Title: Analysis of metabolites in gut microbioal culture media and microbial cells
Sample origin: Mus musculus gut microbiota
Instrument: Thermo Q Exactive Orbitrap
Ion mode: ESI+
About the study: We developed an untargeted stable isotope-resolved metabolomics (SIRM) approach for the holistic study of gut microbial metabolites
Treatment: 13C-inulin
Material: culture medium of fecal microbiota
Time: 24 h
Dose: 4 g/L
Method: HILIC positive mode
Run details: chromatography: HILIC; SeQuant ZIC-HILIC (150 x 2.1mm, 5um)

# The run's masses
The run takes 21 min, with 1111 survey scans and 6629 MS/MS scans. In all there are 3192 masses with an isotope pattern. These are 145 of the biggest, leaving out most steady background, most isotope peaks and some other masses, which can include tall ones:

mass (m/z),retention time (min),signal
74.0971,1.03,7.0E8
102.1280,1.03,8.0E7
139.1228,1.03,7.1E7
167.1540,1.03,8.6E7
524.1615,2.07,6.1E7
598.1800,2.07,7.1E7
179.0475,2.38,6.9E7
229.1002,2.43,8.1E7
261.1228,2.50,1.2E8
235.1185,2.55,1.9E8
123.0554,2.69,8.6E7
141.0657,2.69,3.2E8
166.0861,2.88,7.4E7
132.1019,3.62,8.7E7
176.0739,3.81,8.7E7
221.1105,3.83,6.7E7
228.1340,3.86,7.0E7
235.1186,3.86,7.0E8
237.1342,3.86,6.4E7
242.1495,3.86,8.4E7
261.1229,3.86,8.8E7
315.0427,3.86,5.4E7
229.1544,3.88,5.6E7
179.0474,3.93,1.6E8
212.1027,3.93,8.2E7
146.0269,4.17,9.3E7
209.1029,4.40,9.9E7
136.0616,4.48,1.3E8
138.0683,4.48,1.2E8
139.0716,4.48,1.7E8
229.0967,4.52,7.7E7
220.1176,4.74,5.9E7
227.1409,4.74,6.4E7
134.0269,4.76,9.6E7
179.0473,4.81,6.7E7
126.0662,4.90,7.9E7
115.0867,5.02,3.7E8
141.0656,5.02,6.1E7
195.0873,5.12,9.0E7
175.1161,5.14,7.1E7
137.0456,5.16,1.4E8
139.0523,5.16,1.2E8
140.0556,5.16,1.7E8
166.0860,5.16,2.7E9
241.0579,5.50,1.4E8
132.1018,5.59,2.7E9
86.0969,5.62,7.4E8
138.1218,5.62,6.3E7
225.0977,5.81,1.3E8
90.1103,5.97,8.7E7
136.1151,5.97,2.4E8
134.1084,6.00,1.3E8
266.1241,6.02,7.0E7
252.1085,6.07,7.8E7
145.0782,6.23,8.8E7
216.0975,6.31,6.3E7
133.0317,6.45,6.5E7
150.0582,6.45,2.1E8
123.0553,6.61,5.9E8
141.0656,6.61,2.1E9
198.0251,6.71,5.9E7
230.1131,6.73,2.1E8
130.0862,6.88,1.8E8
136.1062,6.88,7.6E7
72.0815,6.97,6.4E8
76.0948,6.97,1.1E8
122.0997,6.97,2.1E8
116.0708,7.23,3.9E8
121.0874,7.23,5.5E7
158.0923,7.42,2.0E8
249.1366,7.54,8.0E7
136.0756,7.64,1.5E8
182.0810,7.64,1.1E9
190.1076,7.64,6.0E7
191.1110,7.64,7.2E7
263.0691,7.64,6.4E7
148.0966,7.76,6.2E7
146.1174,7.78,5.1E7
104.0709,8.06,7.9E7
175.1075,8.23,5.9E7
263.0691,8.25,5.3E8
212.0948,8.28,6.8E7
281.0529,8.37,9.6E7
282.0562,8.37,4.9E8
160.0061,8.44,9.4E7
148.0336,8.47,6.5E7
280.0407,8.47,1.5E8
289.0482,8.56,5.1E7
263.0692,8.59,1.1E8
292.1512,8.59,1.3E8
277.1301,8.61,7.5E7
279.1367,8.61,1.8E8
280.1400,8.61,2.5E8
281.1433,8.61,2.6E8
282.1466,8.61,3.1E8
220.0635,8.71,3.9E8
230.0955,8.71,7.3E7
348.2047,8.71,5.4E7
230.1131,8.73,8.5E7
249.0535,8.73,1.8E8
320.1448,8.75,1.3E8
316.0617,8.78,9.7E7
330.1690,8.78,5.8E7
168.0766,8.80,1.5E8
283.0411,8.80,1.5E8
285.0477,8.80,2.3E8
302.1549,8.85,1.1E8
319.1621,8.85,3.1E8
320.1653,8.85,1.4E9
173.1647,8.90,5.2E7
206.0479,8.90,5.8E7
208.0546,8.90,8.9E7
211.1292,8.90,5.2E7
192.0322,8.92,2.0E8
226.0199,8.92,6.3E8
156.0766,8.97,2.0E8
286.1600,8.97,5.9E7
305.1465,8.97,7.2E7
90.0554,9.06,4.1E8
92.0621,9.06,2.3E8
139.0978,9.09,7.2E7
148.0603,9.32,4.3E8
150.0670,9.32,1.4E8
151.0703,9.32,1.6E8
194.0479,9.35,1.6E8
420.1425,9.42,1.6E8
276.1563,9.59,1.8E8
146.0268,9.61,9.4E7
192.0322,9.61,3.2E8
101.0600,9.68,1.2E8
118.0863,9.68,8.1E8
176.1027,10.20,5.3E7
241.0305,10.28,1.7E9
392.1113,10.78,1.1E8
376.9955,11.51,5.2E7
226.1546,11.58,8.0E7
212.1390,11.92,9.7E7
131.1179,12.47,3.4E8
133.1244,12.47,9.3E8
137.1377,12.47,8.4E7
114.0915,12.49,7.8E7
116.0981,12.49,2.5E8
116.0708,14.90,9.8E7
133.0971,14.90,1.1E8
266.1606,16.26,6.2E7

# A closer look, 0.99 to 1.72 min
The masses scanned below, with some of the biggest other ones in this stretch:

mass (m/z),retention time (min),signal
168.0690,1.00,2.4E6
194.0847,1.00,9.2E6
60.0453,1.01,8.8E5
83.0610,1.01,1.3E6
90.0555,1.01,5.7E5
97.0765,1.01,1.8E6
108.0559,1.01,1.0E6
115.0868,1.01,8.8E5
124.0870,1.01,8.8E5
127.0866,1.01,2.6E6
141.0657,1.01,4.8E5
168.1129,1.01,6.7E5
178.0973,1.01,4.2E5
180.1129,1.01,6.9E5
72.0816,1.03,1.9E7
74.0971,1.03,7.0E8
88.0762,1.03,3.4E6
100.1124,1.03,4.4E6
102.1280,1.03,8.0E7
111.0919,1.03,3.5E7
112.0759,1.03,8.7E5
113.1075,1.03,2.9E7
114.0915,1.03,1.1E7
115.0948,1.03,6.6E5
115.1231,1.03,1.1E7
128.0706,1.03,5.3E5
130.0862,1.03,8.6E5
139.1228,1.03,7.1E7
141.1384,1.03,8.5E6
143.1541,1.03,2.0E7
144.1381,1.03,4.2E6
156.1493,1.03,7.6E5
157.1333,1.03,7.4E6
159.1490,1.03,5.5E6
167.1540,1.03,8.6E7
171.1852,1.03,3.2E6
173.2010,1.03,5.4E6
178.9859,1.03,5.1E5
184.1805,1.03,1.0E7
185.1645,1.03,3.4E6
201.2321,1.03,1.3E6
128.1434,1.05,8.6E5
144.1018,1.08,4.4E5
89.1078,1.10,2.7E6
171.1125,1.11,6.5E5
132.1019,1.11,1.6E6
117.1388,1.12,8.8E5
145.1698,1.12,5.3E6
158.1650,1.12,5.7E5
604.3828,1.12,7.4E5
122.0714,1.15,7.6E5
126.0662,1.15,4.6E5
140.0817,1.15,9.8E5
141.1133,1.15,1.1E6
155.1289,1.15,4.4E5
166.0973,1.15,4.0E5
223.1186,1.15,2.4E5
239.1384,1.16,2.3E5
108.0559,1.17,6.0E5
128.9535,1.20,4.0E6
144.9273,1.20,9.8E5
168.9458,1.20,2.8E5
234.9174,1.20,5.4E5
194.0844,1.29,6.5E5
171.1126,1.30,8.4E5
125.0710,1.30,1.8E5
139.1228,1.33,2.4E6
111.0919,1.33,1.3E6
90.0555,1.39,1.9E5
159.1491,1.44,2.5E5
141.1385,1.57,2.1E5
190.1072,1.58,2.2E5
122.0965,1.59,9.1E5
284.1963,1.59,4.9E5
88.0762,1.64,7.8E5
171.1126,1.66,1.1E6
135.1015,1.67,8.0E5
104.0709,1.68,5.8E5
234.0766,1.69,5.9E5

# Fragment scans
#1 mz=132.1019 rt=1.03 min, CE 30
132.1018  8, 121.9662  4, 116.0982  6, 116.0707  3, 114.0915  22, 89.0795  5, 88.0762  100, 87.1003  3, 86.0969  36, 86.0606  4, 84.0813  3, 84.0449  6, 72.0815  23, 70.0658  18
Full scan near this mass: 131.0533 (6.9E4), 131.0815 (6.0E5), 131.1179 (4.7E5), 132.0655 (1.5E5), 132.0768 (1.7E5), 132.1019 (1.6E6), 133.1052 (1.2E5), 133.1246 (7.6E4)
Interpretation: Likely formula C6H13NO2 ([M+H]+, ion C6H14NO2+). (p = 0.82).
Possible structures for C6H13NO2 [M+H]+ (probability):
  4-(2-Hydroxyethyl)morpholine, OCCN1CCOCC1 17%
  other 83%
Assigned peaks:
  132.1018 precursor
  114.0915 C6H12NO+ loss of H2O
  88.0762 C4H10NO+ loss of C2H4O
  86.0969 C5H12N+ loss of CH2O2
  84.0449 C4H6NO+
  72.0815 C4H10N+ loss of C2H4O2
  70.0658 C4H8N+ loss of C2H6O2

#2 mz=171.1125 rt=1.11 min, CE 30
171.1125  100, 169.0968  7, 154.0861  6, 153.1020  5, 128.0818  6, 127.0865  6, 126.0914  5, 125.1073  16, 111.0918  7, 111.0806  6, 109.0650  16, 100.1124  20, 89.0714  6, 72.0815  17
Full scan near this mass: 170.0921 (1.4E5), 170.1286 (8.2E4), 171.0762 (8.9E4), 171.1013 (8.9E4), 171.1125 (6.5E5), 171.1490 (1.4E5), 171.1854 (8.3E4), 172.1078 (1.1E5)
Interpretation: Composition C8H15N2O2+; not identified further. (p = 1.00).
Assigned peaks:
  171.1125 precursor
  154.0861 C8H12NO2+ loss of NH3
  153.1020 C8H13N2O+ loss of H2O
  127.0865 C6H11N2O+ loss of C2H4O
  126.0914 C7H12NO+ loss of CH3NO
  125.1073 C7H13N2+ loss of CH2O2
  111.0918 C6H11N2+ loss of C2H4O2
  111.0806 C7H11O+ loss of CH4N2O
  109.0650 C7H9O+ loss of CH6N2O
  100.1124 C6H14N+ loss of C2HNO2
  89.0714 C3H9N2O+ loss of C5H6O
  72.0815 C4H10N+ loss of C4H5NO2

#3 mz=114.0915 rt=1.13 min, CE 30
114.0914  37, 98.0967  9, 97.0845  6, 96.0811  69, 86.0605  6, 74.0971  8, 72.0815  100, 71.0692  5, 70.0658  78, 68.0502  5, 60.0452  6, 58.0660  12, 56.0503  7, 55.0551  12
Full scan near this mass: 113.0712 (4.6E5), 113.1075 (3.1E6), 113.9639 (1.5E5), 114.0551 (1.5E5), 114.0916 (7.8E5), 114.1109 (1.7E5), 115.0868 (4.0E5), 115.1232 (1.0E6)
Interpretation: Likely formula C6H11NO ([M+H]+, ion C6H12NO+). (p = 0.75).
Assigned peaks:
  114.0914 precursor
  96.0811 C6H10N+ loss of H2O
  86.0605 C4H8NO+ loss of C2H4
  72.0815 C4H10N+ loss of C2H2O
  70.0658 C4H8N+ loss of C2H4O
  68.0502 C4H6N+ loss of C2H6O
  60.0452 C2H6NO+ loss of C4H6
  58.0660 C3H8N+ loss of C3H4O
  56.0503 C3H6N+ loss of C3H6O
  55.0551 C4H7+ loss of C2H5NO

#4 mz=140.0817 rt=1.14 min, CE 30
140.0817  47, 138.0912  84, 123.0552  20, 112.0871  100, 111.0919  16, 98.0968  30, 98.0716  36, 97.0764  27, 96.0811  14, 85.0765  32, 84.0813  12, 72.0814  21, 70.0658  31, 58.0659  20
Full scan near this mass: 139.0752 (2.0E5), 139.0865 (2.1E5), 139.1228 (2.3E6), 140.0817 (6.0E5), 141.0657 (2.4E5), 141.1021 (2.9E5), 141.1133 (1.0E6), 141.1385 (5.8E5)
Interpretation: Likely formula C6H9N3O ([M+H]+, ion C6H10N3O+). (p = 0.85).
Possible structures for C6H9N3O [M+H]+ (probability):
  histidinal, NC(C=O)Cc1c[nH]cn1 16%
  other 84%
Assigned peaks:
  140.0817 precursor
  123.0552 C6H7N2O+ loss of NH3
  112.0871 C5H10N3+ loss of CO
  98.0716 C4H8N3+ loss of C2H2O
  97.0764 C5H9N2+ loss of HNCO
  85.0765 C4H9N2+ loss of C2HNO
  84.0813 C5H10N+ loss of CN2O
  72.0814 C4H10N+ loss of C2N2O
  70.0658 C4H8N+ loss of C2H2N2O
  58.0659 C3H8N+ loss of C3H2N2O

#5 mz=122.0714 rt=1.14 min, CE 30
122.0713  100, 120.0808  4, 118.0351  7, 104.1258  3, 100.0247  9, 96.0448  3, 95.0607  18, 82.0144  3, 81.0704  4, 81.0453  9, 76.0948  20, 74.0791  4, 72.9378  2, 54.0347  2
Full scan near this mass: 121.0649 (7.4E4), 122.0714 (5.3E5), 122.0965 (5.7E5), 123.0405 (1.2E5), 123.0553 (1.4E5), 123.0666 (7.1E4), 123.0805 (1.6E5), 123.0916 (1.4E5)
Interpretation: Ion formula probably C6H8N3+. Another ion of the same compound would help confirm this. The spectrum may be mixed.

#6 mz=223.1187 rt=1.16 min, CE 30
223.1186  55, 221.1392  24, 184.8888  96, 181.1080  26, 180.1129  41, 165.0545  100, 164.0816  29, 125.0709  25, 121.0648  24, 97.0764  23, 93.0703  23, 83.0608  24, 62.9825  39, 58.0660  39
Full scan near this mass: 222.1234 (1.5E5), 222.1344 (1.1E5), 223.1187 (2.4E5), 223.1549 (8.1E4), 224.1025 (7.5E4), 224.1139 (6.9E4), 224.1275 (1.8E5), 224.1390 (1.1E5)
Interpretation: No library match. No confident formula. Neutral losses: C2H2O to 181.1080, HNCO to 180.1129. Small ions: 125.0709 C6H9N2O+, 97.0764 C5H9N2+, 83.0608 C4H7N2+.

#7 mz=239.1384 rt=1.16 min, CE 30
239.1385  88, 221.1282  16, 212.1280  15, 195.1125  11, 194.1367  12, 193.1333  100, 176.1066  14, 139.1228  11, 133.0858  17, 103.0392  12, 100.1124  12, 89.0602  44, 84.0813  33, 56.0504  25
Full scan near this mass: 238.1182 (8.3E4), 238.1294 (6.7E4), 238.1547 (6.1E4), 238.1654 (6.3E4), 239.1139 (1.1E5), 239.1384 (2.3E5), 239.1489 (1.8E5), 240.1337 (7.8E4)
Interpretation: Ion formula probably C12H19N2O3+. (p = 0.79) The spectrum may be mixed.
Assigned peaks:
  239.1385 precursor
  221.1282 C12H17N2O2+ loss of H2O
  212.1280 C11H18NO3+ loss of HCN
  195.1125 C10H15N2O2+ loss of C2H4O
  193.1333 C11H17N2O+ loss of CH2O2
  176.1066 C11H14NO+ loss of CH5NO2
  139.1228 C8H15N2+
  103.0392 C4H7O3+
  100.1124 C6H14N+
  84.0813 C5H10N+
  56.0504 C3H6N+

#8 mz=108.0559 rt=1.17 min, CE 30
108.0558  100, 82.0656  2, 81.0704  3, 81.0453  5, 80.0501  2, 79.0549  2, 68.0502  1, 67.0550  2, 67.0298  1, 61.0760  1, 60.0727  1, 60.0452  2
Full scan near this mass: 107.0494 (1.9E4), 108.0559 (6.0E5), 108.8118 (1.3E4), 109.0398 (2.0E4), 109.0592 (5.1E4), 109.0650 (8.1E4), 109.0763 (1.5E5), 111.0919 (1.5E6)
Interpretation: Ion formula probably C5H6N3+.

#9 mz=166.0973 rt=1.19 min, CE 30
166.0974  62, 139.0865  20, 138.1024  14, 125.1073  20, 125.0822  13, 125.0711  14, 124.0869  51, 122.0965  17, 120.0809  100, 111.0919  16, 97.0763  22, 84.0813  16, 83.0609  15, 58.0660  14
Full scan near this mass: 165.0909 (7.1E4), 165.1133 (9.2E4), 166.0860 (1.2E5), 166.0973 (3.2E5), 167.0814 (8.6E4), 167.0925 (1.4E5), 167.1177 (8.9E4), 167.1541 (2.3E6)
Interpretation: Likely formula C8H11N3O ([M+H]+, ion C8H12N3O+). (p = 0.84).
Assigned peaks:
  166.0974 precursor
  139.0865 C7H11N2O+ loss of HCN
  138.1024 C7H12N3+ loss of CO
  125.0711 C6H9N2O+ loss of C2H3N
  124.0869 C6H10N3+ loss of C2H2O
  111.0919 C6H11N2+ loss of C2HNO
  97.0763 C5H9N2+ loss of C3H3NO
  84.0813 C5H10N+ loss of C3H2N2O
  83.0609 C4H7N2+ loss of C4H5NO
  58.0660 C3H8N+

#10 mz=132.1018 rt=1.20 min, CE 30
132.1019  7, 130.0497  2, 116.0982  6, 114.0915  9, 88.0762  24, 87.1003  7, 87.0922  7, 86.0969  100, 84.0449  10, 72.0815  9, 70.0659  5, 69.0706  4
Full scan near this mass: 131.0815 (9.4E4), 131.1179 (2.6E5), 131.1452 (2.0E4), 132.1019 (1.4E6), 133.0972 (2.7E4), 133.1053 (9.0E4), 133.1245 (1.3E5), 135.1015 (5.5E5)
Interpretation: Likely formula C6H13NO2 ([M+H]+, ion C6H14NO2+). (p = 0.95). Likely class: Carboxylic acids and derivatives.
Possible structures for C6H13NO2 [M+H]+ (probability):
  Leucine, CC(C)CC(N)C(=O)O 41%
  Isoleucine, CCC(C)C(N)C(=O)O 5%
  other 54%
Assigned peaks:
  132.1019 precursor
  114.0915 C6H12NO+ loss of H2O
  88.0762 C4H10NO+ loss of C2H4O
  86.0969 C5H12N+ loss of CH2O2
  84.0449 C4H6NO+
  72.0815 C4H10N+ loss of C2H4O2
  70.0659 C4H8N+ loss of C2H6O2

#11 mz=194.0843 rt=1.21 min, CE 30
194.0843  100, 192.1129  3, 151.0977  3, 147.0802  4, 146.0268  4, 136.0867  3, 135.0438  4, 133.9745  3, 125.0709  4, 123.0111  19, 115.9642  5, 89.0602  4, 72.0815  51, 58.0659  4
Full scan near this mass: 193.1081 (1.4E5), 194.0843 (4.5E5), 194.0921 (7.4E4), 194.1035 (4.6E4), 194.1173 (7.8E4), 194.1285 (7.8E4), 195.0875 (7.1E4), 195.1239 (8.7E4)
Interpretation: Composition C7H16NO3S+; not identified further. (p = 0.95). Likely class: Organic sulfonic acids and derivatives.
Possible structures (probability):
  C=C[N+](C)(C)CCCS(=O)(=O)O as [M]+ (in silico) 15%
  3-[2-hydroxypropyl(methyl)amino]propane-1-sulfonic acid, CC(O)CN(C)CCCS(=O)(=O)O as [M+H-H2O]+ 8%
  C[N+](C)(CCO)CCCS(=O)(=O)[O-] as [M+H-H2O]+ 6%
  other 71%
Assigned peaks:
  194.0843 precursor
  146.0268 C5H8NO2S+
  123.0111 C3H7O3S+ loss of C4H9N
  89.0602 C4H9O2+
  72.0815 C4H10N+
  58.0659 C3H8N+

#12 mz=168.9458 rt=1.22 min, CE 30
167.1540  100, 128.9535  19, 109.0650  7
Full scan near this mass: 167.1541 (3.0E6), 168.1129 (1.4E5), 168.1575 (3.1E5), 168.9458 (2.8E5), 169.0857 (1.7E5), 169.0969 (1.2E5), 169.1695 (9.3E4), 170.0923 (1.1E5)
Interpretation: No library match. No confident formula. The spectrum may be mixed.

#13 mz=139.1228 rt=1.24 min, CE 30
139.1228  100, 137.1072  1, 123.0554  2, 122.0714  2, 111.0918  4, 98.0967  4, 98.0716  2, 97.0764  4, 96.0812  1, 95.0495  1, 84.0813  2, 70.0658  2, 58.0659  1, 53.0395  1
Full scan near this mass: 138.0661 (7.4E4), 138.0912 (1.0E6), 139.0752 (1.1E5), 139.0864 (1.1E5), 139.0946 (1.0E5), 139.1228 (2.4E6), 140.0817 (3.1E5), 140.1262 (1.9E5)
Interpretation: Composition C8H15N2+; not identified further. (p = 0.91).
Assigned peaks:
  139.1228 precursor
  111.0918 C6H11N2+ loss of C2H4
  98.0967 C6H12N+ loss of C2H3N
  97.0764 C5H9N2+ loss of C3H6
  96.0812 C6H10N+ loss of C2H5N
  84.0813 C5H10N+ loss of C3H5N
  70.0658 C4H8N+ loss of C4H7N
  58.0659 C3H8N+ loss of C5H7N
  53.0395 C4H5+ loss of C4H10N2

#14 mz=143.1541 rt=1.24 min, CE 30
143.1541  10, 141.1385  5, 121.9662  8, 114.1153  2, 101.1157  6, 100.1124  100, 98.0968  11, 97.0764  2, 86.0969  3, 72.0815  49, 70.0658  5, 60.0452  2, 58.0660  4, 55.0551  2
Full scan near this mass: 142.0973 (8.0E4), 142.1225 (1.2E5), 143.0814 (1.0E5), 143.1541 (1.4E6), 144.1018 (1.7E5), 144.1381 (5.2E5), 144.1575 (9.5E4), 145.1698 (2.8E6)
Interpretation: Likely formula C8H18N2 ([M+H]+, ion C8H19N2+). (p = 0.74).
Assigned peaks:
  143.1541 precursor
  100.1124 C6H14N+ loss of C2H5N
  98.0968 C6H12N+ loss of C2H7N
  72.0815 C4H10N+ loss of C4H9N
  70.0658 C4H8N+ loss of C4H11N

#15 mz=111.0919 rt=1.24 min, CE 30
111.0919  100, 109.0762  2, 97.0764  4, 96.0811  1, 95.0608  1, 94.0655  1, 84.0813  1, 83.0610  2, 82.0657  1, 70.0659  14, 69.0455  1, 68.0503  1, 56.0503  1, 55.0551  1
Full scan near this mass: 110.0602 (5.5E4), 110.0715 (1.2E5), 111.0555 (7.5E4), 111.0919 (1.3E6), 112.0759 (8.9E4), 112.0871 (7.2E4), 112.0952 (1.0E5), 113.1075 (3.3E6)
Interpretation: Composition C6H11N2+; not identified further. (p = 1.00).
Assigned peaks:
  111.0919 precursor
  97.0764 C5H9N2+ loss of CH2
  95.0608 C5H7N2+ loss of CH4
  94.0655 C6H8N+ loss of NH3
  84.0813 C5H10N+ loss of HCN
  83.0610 C4H7N2+ loss of C2H4
  82.0657 C5H8N+ loss of CH3N
  70.0659 C4H8N+ loss of C2H3N
  69.0455 C3H5N2+ loss of C3H6
  68.0503 C4H6N+ loss of C2H5N
  56.0503 C3H6N+ loss of C3H5N
  55.0551 C4H7+ loss of C2H4N2

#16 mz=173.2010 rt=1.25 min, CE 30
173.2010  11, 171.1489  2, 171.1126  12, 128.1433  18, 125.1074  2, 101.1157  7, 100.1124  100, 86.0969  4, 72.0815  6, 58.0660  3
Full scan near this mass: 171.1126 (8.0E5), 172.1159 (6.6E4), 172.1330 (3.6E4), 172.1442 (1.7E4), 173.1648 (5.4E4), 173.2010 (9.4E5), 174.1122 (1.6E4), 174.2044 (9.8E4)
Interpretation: Likely formula C10H24N2 ([M+H]+, ion C10H25N2+). (p = 0.96).
Possible structures for C10H24N2 [M+H]+ (probability):
  1-N,1-N,3-N-triethylbutane-1,3-diamine, CCNC(C)CCN(CC)CC 13%
  other 87%
Assigned peaks:
  173.2010 precursor
  128.1433 C8H18N+ loss of C2H7N
  100.1124 C6H14N+ loss of C4H11N
  72.0815 C4H10N+

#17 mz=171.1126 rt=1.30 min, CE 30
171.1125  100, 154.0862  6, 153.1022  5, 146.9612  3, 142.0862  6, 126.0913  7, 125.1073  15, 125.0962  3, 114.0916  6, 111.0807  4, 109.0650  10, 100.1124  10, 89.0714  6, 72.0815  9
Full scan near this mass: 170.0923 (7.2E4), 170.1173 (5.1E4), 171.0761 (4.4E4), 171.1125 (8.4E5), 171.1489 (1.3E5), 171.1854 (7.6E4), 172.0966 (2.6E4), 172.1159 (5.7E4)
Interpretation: Composition C8H15N2O2+; not identified further. (p = 1.00).
Assigned peaks:
  171.1125 precursor
  154.0862 C8H12NO2+ loss of NH3
  153.1022 C8H13N2O+ loss of H2O
  142.0862 C7H12NO2+ loss of CH3N
  126.0913 C7H12NO+ loss of CH3NO
  125.1073 C7H13N2+ loss of CH2O2
  114.0916 C6H12NO+ loss of C2H3NO
  111.0807 C7H11O+ loss of CH4N2O
  109.0650 C7H9O+ loss of CH6N2O
  100.1124 C6H14N+ loss of C2HNO2
  89.0714 C3H9N2O+ loss of C5H6O
  72.0815 C4H10N+ loss of C4H5NO2

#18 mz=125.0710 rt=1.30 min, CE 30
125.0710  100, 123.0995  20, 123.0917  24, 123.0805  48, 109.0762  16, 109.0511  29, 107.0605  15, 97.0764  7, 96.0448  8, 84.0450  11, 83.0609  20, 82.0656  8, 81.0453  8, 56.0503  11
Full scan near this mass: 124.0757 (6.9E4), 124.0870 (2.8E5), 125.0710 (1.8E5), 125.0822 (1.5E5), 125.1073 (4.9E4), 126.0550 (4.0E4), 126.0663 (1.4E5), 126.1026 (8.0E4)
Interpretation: Ion formula probably C6H9N2O+. The call may need more than this one scan. The spectrum may be mixed.

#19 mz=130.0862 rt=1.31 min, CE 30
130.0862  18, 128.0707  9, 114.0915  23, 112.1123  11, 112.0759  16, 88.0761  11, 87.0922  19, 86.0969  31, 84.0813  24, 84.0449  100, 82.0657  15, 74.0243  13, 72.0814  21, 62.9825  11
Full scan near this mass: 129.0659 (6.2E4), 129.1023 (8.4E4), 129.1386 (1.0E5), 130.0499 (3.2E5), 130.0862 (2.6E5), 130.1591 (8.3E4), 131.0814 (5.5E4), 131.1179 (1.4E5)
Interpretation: Likely formula C6H11NO2 ([M+H]+, ion C6H12NO2+). (p = 0.95).
Assigned peaks:
  130.0862 precursor
  112.0759 C6H10NO+ loss of H2O
  88.0761 C4H10NO+ loss of C2H2O
  86.0969 C5H12N+ loss of CO2
  84.0813 C5H10N+ loss of CH2O2
  84.0449 C4H6NO+ loss of C2H6O
  82.0657 C5H8N+ loss of CH4O2
  74.0243 C2H4NO2+ loss of C4H8
  72.0814 C4H10N+ loss of C2H2O2

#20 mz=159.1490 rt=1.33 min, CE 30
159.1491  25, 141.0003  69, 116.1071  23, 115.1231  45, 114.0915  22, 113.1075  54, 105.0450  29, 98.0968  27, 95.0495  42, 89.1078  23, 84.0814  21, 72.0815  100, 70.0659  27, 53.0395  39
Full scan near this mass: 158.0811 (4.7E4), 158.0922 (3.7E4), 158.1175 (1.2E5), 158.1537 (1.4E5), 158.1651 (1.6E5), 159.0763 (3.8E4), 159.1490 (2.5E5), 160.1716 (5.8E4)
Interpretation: Likely formula C8H18N2O ([M+H]+, ion C8H19N2O+). (p = 0.91).
Assigned peaks:
  159.1491 precursor
  116.1071 C6H14NO+ loss of C2H5N
  115.1231 C6H15N2+ loss of C2H4O
  114.0915 C6H12NO+ loss of C2H7N
  113.1075 C6H13N2+ loss of C2H6O
  98.0968 C6H12N+ loss of C2H7NO
  89.1078 C4H13N2+ loss of C4H6O
  84.0814 C5H10N+ loss of C3H9NO
  72.0815 C4H10N+ loss of C4H9NO
  70.0659 C4H8N+ loss of C4H11NO
  53.0395 C4H5+

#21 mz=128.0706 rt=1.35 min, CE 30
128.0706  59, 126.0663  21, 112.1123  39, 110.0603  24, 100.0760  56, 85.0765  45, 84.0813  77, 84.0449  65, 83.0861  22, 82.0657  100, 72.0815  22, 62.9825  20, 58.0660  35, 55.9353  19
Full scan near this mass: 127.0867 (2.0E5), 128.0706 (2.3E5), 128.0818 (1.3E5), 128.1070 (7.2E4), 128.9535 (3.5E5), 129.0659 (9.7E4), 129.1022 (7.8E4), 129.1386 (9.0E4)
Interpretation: Composition C6H10NO2+; not identified further. (p = 0.97).
Assigned peaks:
  128.0706 precursor
  110.0603 C6H8NO+ loss of H2O
  100.0760 C5H10NO+ loss of CO
  84.0813 C5H10N+ loss of CO2
  84.0449 C4H6NO+ loss of C2H4O
  82.0657 C5H8N+ loss of CH2O2
  72.0815 C4H10N+ loss of C2O2
  58.0660 C3H8N+ loss of C3H2O2

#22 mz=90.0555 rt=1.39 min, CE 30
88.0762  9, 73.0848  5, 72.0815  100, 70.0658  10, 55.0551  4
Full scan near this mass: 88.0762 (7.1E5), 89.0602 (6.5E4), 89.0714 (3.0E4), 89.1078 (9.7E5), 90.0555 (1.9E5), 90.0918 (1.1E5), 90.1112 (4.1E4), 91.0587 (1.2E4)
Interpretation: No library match. No confident formula.

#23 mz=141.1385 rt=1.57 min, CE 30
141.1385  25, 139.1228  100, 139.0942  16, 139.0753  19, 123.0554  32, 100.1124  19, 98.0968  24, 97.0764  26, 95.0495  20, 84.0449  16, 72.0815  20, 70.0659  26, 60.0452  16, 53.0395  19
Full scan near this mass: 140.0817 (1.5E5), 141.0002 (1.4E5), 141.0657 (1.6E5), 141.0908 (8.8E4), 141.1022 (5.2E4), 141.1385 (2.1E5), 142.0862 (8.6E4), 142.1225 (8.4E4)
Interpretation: Likely formula C8H16N2 ([M+H]+, ion C8H17N2+). The spectrum may be mixed.

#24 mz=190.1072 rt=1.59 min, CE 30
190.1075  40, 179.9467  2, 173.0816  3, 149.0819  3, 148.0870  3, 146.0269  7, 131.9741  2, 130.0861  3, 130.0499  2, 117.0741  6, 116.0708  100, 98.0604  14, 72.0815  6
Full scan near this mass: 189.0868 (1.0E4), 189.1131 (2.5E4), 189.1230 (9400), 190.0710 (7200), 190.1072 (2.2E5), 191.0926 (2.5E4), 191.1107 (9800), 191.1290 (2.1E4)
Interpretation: Composition C8H16NO4+; not identified further. (p = 1.00).
Assigned peaks:
  190.1075 precursor
  116.0708 C5H10NO2+ loss of C3H6O2
  98.0604 C5H8NO+ loss of C3H8O3
  72.0815 C4H10N+

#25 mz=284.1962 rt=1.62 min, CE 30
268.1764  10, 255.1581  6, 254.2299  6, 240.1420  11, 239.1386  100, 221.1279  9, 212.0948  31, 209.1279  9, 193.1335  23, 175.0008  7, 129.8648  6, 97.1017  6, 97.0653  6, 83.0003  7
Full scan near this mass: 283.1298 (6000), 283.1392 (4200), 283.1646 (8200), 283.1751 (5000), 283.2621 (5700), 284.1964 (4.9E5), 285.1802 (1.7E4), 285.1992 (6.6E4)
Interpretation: Ion formula probably C14H26N3O3+. This scan alone may not settle the call. (p = 0.79).
Assigned peaks:
  239.1386 C12H19N2O3+ loss of C2H7N
  221.1279 C12H17N2O2+
  209.1279 C11H17N2O2+ loss of C3H9NO
  193.1335 C11H17N2O+ loss of C3H9NO2
  97.1017 C7H13+
  97.0653 C6H9O+

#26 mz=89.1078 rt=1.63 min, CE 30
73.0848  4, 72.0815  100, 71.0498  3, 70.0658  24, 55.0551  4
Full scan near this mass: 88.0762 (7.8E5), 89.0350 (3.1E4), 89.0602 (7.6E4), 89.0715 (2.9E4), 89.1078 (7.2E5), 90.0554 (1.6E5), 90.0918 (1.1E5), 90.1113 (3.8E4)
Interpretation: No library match. No confident formula. Neutral losses: NH3 to 72.0815. Small ions: 72.0815 C4H10N+.

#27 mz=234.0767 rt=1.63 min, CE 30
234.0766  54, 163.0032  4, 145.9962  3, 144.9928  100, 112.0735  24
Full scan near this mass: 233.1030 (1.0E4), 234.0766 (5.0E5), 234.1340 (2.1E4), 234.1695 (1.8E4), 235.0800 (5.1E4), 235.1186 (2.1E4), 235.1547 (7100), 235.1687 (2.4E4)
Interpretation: Likely formula C7H17NO4S ([M+Na]+, ion C7H17NNaO4S+). (p = 0.87). Likely class: Organic sulfonic acids and derivatives.
Possible structures for C7H17NO4S [M+Na]+ (probability):
  C[N+](C)(CCO)CCCS(=O)(=O)[O-] 32%
  other 68%
Assigned peaks:
  234.0766 precursor
  163.0032 C3H8NaO4S+ loss of C4H9N
  144.9928 C3H6NaO3S+ loss of C4H11NO
  112.0735 C4H11NNaO+

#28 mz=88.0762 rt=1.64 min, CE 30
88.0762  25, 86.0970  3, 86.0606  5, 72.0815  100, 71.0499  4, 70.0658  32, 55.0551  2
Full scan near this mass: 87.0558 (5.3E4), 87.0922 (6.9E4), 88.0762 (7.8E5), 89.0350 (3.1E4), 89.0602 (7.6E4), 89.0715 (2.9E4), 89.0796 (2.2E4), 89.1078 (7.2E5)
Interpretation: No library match. No confident formula. Neutral losses: H2O to 70.0658. Small ions: 86.0606 C4H8NO+, 72.0815 C4H10N+, 70.0658 C4H8N+. Possible markers: 70.0658 (proline immonium).

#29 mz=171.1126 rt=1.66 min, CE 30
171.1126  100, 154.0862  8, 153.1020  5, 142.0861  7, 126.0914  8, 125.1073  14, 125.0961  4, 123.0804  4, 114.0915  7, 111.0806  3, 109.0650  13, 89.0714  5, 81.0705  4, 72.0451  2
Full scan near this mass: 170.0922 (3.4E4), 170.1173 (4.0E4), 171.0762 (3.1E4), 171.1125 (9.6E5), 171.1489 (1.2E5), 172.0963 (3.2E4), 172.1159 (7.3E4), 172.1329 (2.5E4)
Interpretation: Composition C8H15N2O2+; not identified further. (p = 0.99).
Assigned peaks:
  171.1126 precursor
  154.0862 C8H12NO2+ loss of NH3
  153.1020 C8H13N2O+ loss of H2O
  142.0861 C7H12NO2+ loss of CH3N
  126.0914 C7H12NO+ loss of CH3NO
  125.1073 C7H13N2+ loss of CH2O2
  114.0915 C6H12NO+ loss of C2H3NO
  111.0806 C7H11O+ loss of CH4N2O
  109.0650 C7H9O+ loss of CH6N2O
  89.0714 C3H9N2O+ loss of C5H6O
  81.0705 C6H9+ loss of C2H6N2O2
  72.0451 C3H6NO+ loss of C5H9NO

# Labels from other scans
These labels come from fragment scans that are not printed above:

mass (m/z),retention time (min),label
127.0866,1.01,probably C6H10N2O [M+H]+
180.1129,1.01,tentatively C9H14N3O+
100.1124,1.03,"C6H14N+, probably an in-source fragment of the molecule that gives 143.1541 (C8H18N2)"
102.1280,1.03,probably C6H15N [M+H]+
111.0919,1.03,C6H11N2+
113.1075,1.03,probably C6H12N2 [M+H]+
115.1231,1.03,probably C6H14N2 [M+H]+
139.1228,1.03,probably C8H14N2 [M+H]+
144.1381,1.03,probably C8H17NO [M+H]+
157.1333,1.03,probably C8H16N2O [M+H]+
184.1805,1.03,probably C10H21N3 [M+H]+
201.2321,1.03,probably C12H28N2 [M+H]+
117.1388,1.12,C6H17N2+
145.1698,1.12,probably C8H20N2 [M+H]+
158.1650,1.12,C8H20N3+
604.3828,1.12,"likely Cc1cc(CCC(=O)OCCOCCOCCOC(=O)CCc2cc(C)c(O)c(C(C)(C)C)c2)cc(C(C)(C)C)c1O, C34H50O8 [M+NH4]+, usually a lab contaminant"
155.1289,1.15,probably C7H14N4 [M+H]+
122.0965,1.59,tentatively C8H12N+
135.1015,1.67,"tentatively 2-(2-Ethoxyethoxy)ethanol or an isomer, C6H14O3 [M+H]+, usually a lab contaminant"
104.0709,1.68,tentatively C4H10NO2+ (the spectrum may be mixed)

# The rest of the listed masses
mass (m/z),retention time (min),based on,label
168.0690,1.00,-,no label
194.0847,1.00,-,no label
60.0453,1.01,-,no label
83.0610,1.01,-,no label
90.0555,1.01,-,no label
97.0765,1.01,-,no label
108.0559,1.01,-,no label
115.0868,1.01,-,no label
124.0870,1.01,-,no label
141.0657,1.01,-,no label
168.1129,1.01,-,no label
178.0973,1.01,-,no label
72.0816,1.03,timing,probably an in-source fragment of the molecule that gives 143.1541 (C8H18N2)
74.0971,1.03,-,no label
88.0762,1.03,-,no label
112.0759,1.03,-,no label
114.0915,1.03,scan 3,probably C6H11NO [M+H]+
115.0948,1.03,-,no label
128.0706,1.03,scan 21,C6H10NO2+
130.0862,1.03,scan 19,probably C6H11NO2 [M+H]+
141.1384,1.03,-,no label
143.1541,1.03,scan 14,probably C8H18N2 [M+H]+
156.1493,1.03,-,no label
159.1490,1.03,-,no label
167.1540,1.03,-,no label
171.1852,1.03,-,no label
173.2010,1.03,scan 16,probably C10H24N2 [M+H]+
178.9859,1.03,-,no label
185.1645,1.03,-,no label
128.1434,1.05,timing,probably an in-source fragment of the molecule that gives 173.2010 (C10H24N2)
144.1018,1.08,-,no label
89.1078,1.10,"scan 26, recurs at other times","no label (perhaps background, or a peak's tail)"
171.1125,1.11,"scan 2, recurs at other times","C8H15N2O2+ (perhaps background, or a peak's tail)"
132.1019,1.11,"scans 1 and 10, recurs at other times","probably C6H13NO2 [M+H]+ (perhaps background, or a peak's tail)"
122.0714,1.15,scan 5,tentatively C6H8N3+ (the spectrum may be mixed)
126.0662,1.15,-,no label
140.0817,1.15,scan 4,probably C6H9N3O [M+H]+
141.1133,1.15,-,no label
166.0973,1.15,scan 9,probably C8H11N3O [M+H]+
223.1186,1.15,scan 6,no label
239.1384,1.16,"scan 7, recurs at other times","tentatively C12H19N2O3+ (the spectrum may be mixed) (perhaps background, or a peak's tail)"
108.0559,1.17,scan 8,tentatively C5H6N3+
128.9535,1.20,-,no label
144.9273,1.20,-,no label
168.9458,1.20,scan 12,no label
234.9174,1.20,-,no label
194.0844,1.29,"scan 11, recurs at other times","C7H16NO3S+ (perhaps background, or a peak's tail)"
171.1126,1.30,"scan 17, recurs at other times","C8H15N2O2+ (perhaps background, or a peak's tail)"
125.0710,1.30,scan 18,tentatively C6H9N2O+ (the spectrum may be mixed)
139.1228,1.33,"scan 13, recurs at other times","C8H15N2+ (perhaps background, or a peak's tail)"
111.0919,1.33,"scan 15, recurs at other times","C6H11N2+ (perhaps background, or a peak's tail)"
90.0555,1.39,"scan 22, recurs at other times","no label (perhaps background, or a peak's tail)"
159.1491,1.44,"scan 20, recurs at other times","probably C8H18N2O [M+H]+ (perhaps background, or a peak's tail)"
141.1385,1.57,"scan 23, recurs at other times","probably C8H16N2 [M+H]+ (the spectrum may be mixed) (perhaps background, or a peak's tail)"
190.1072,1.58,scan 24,C8H16NO4+
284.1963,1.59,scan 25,tentatively C14H26N3O3+
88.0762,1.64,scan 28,no label
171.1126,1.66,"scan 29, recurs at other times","C8H15N2O2+ (perhaps background, or a peak's tail)"
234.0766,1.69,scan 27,probably C7H17NO4S [M+Na]+

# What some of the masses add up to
- At 1.03 min, 3 masses probably come from one molecule, C8H18N2: 143.1541 [M+H]+, 72.0816 fragment and 100.1124 fragment.
- At 1.03 min, 2 masses probably come from one molecule, C10H24N2: 173.2010 [M+H]+ and 128.1434 fragment.